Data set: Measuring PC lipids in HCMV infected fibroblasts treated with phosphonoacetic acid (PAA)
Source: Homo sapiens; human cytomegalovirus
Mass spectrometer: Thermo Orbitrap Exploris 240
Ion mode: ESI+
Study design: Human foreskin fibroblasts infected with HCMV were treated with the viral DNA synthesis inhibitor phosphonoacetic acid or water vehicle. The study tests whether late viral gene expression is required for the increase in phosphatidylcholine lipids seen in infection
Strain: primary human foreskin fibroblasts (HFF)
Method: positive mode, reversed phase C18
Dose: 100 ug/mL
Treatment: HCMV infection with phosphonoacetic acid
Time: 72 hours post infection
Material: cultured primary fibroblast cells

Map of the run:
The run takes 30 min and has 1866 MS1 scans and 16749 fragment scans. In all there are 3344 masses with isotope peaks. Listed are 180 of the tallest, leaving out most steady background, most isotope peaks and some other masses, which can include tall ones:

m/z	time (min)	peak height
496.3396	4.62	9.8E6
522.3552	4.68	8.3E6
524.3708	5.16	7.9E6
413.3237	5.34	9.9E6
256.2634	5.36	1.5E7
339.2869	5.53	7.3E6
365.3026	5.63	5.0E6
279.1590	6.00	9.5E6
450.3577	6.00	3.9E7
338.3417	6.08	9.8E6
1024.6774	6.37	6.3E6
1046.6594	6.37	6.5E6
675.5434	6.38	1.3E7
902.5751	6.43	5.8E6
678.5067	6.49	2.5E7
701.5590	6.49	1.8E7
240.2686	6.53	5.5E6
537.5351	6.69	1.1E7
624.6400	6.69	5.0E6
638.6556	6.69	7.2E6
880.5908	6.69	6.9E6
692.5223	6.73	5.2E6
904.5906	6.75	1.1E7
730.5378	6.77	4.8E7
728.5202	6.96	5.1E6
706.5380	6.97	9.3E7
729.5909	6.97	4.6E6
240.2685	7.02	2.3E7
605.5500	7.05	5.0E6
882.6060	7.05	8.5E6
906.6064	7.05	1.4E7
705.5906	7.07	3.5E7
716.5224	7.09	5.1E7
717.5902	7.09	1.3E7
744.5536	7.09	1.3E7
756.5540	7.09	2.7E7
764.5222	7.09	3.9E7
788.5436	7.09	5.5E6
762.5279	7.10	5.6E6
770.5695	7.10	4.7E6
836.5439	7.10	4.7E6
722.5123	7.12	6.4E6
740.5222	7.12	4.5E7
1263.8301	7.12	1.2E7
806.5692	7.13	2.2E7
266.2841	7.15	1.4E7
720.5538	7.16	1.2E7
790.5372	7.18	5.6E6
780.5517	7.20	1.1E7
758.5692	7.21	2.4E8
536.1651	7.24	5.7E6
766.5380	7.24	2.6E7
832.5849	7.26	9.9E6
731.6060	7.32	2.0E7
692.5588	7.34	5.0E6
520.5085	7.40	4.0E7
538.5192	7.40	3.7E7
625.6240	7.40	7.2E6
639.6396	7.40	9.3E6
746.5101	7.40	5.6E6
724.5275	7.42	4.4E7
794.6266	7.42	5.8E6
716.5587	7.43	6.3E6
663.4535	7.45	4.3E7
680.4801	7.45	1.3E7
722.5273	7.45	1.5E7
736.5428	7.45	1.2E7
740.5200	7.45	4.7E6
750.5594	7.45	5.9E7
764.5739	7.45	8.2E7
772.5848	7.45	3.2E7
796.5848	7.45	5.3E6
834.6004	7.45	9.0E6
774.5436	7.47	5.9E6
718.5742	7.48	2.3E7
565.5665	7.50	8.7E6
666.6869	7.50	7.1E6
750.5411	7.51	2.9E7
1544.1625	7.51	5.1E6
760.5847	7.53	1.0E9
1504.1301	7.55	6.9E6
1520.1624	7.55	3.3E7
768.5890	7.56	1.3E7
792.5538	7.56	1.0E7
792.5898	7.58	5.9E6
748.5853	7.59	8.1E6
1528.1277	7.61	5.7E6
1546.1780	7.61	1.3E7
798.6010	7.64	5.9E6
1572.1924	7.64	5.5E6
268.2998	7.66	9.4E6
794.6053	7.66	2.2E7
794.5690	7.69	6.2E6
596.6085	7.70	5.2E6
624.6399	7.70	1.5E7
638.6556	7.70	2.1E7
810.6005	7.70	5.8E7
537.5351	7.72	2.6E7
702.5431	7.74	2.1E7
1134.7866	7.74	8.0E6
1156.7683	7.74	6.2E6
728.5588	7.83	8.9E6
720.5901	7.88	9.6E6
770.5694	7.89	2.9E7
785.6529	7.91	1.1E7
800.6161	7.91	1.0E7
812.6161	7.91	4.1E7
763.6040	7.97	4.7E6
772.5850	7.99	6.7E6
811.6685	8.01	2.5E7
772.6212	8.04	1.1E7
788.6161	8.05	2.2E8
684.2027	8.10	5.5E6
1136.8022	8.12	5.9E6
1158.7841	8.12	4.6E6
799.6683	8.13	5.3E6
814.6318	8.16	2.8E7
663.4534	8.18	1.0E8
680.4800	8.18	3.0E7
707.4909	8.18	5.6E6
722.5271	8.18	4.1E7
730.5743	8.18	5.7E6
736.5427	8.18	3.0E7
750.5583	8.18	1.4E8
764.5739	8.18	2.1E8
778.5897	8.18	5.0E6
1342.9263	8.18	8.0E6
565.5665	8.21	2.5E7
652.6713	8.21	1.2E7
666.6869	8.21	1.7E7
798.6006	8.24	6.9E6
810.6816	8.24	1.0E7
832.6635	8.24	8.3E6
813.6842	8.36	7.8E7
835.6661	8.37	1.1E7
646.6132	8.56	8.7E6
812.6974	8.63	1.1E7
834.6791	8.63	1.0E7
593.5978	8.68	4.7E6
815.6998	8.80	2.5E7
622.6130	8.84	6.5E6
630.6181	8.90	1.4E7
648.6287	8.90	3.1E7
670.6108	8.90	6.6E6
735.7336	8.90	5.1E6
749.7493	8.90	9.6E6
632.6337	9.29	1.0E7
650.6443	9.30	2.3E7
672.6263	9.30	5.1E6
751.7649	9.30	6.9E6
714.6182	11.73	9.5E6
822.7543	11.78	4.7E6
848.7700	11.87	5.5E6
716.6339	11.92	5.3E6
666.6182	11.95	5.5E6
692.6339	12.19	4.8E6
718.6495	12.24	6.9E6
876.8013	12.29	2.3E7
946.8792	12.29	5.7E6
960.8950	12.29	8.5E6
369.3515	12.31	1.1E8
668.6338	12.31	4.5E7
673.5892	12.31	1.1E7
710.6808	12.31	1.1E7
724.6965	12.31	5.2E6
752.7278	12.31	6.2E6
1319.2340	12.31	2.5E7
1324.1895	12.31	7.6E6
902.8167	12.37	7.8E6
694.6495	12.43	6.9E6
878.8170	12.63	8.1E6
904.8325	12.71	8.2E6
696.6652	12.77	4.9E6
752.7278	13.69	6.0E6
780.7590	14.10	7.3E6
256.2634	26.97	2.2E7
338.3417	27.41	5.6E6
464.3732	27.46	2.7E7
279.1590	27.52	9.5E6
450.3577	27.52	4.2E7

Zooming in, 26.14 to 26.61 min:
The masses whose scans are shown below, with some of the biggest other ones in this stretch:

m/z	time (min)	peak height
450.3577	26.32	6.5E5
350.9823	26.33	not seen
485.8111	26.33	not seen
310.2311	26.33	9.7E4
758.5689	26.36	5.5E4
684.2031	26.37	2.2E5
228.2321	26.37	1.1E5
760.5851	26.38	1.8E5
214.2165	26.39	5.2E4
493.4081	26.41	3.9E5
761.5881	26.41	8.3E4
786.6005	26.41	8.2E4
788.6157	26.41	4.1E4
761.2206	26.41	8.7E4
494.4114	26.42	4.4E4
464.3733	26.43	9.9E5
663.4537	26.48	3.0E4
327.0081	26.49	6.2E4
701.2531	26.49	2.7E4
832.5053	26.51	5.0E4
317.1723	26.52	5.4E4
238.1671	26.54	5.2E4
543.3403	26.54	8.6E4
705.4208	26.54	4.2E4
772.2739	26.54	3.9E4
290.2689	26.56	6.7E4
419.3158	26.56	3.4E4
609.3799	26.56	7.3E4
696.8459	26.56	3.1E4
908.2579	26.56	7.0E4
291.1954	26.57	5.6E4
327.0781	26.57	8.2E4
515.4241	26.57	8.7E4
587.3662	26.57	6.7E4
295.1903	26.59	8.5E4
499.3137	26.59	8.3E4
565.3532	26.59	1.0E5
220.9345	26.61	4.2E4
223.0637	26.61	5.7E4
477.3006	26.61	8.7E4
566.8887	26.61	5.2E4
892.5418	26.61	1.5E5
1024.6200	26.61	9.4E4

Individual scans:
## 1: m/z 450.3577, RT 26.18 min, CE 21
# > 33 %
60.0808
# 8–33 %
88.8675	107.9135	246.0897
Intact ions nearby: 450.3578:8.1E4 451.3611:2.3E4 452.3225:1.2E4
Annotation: Ion formula probably C27H48NO4+. Estimated probability 0.89.
Peaks:
m/z 60.0808 C3H10N+

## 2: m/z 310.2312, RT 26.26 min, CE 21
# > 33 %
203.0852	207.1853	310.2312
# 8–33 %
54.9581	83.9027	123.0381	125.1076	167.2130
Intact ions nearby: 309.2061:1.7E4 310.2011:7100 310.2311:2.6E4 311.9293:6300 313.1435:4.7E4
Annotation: Ion formula probably C17H32N3S+. This scan alone may not settle the call.

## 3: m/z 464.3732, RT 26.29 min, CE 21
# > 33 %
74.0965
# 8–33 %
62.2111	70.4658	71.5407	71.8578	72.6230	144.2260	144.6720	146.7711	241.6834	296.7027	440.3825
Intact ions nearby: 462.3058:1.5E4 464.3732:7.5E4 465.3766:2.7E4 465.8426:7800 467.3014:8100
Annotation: Ion formula probably C28H50NO4+. Some main peaks are unassigned, so the spectrum may be mixed.

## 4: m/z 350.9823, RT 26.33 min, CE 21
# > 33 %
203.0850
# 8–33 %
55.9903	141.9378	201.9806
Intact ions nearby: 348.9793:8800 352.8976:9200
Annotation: Likely inorganic or metal-containing ion. This scan alone may not settle the call. Estimated probability 0.78.

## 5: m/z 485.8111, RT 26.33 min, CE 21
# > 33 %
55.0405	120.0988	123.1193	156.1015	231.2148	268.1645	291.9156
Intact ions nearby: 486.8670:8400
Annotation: Likely inorganic or metal-containing ion. This scan alone may not settle the call. Estimated probability 0.78.

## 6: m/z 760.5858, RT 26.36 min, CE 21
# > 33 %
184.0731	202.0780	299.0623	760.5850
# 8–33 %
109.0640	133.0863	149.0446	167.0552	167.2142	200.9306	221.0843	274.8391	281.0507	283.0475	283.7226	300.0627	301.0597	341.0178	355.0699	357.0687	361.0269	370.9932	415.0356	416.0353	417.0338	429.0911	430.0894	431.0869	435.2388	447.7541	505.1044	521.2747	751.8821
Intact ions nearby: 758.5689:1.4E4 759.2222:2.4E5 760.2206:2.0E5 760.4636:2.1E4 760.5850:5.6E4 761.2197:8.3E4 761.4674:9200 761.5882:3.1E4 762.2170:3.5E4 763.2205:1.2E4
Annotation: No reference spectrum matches. No confident formula. The spectrum may be mixed.

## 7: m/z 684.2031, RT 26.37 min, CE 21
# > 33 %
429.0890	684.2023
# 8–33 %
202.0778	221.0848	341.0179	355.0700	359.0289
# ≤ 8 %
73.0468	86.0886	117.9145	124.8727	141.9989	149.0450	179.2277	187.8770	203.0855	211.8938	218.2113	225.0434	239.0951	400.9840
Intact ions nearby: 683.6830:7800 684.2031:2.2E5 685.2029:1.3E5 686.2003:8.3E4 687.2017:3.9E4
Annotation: Likely siloxane background ion. Estimated probability 0.95.

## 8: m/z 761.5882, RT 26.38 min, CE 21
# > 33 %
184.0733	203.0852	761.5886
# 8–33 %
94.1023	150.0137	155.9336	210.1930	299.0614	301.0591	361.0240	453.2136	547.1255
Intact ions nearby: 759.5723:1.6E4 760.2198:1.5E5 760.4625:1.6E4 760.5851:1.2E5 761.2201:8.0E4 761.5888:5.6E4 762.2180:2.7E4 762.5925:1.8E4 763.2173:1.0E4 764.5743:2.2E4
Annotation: Probably PC 34:1, C42H82NO8P, as [M+H]+. The selected precursor is its M+1 isotope peak. Estimated probability 0.75. The spectrum may be mixed.

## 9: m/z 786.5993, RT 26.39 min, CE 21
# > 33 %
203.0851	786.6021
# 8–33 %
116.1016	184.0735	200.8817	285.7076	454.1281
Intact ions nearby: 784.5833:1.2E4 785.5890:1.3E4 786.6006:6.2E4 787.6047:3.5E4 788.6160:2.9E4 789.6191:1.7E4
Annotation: Ion formula probably C44H85NO8P+. This scan alone may not settle the call. Estimated probability 0.80.
Peaks:
m/z 184.0735 C5H15NO4P+
m/z 203.0851 C16H11+
m/z 786.6021 C44H85NO8P+ (precursor)

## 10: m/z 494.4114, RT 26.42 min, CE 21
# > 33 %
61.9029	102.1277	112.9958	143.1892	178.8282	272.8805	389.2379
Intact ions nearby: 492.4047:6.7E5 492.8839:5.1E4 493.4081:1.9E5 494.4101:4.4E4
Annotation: Ion formula probably C30H54NO4+. The selected precursor is its M+2 isotope peak.

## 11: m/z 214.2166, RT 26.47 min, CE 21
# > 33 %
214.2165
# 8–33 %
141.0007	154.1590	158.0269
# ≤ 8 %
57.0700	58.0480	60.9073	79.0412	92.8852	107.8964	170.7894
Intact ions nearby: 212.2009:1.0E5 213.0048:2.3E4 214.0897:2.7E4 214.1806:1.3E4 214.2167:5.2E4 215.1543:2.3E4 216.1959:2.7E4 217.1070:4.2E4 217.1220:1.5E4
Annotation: Ion formula probably C13H28NO+.

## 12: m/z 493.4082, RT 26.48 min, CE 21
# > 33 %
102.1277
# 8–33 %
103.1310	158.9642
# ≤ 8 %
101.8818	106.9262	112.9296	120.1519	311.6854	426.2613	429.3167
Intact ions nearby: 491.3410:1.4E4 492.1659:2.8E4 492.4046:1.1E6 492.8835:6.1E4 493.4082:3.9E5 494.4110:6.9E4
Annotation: Tentatively CCCCCCNC(=O)CCC(C)C1CCC2C3C(O)CC4CC(O)CCC4(C)C3CC(O)C12C or a related isomer (C30H53NO4, [M+H]+). The selected precursor is its M+1 isotope peak. Estimated probability 0.67.

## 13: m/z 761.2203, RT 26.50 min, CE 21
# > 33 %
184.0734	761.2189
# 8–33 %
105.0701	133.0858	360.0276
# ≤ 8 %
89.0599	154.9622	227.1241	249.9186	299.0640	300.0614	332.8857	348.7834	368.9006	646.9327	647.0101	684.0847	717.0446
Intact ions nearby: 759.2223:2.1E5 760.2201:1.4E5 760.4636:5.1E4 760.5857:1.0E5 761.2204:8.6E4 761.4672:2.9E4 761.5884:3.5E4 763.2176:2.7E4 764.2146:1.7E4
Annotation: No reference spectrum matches. No confident formula. The spectrum may be mixed.

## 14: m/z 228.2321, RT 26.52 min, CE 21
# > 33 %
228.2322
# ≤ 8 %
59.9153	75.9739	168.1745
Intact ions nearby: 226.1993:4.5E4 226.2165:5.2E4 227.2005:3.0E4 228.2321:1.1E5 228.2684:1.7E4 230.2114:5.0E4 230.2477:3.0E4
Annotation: Ion formula probably C14H30NO+. Estimated probability 0.89.
Peaks:
m/z 168.1745 C11H22N+ (C3H8O lost)
m/z 228.2322 C14H30NO+ (precursor)

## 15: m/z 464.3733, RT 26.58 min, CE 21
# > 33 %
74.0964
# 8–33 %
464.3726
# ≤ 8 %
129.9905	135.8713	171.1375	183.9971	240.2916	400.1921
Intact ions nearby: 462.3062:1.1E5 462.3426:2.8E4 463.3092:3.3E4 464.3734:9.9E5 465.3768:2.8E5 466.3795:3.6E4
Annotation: Ion formula probably C28H50NO4+. Estimated probability 0.51.
Peaks:
m/z 74.0964 C4H12N+
m/z 464.3726 C28H50NO4+ (precursor)

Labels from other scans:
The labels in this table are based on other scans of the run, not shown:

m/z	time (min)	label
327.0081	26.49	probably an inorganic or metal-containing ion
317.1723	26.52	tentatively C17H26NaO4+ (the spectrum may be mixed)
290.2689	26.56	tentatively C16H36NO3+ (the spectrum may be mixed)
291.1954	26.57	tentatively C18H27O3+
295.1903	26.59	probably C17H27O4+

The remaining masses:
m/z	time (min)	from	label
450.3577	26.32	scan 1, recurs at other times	tentatively C27H48NO4+ (perhaps background, or a peak's tail)
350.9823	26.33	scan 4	probably an inorganic or metal-containing ion (not in the survey scan, so doubtful)
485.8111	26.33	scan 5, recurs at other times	probably an inorganic or metal-containing ion (not in the survey scan, so doubtful) (perhaps background, or a peak's tail)
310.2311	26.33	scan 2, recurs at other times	tentatively C17H32N3S+ (perhaps background, or a peak's tail)
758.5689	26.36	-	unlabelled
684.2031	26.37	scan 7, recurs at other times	probably a siloxane background ion (perhaps background, or a peak's tail)
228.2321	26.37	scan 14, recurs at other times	tentatively C14H30NO+ (perhaps background, or a peak's tail)
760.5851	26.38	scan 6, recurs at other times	unlabelled (perhaps background, or a peak's tail)
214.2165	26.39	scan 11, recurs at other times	tentatively C13H28NO+ (perhaps background, or a peak's tail)
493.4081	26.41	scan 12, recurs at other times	perhaps an isotope peak of C30H54NO4+ (perhaps background, or a peak's tail)
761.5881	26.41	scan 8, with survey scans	probably an isotope peak of 760.5851
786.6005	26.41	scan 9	tentatively C44H85NO8P+
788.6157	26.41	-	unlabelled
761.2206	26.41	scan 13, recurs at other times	unlabelled (perhaps background, or a peak's tail)
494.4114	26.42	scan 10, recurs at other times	perhaps an isotope peak of C30H54NO4+ (perhaps background, or a peak's tail)
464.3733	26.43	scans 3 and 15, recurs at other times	tentatively C28H50NO4+ (the spectrum may be mixed) (perhaps background, or a peak's tail)
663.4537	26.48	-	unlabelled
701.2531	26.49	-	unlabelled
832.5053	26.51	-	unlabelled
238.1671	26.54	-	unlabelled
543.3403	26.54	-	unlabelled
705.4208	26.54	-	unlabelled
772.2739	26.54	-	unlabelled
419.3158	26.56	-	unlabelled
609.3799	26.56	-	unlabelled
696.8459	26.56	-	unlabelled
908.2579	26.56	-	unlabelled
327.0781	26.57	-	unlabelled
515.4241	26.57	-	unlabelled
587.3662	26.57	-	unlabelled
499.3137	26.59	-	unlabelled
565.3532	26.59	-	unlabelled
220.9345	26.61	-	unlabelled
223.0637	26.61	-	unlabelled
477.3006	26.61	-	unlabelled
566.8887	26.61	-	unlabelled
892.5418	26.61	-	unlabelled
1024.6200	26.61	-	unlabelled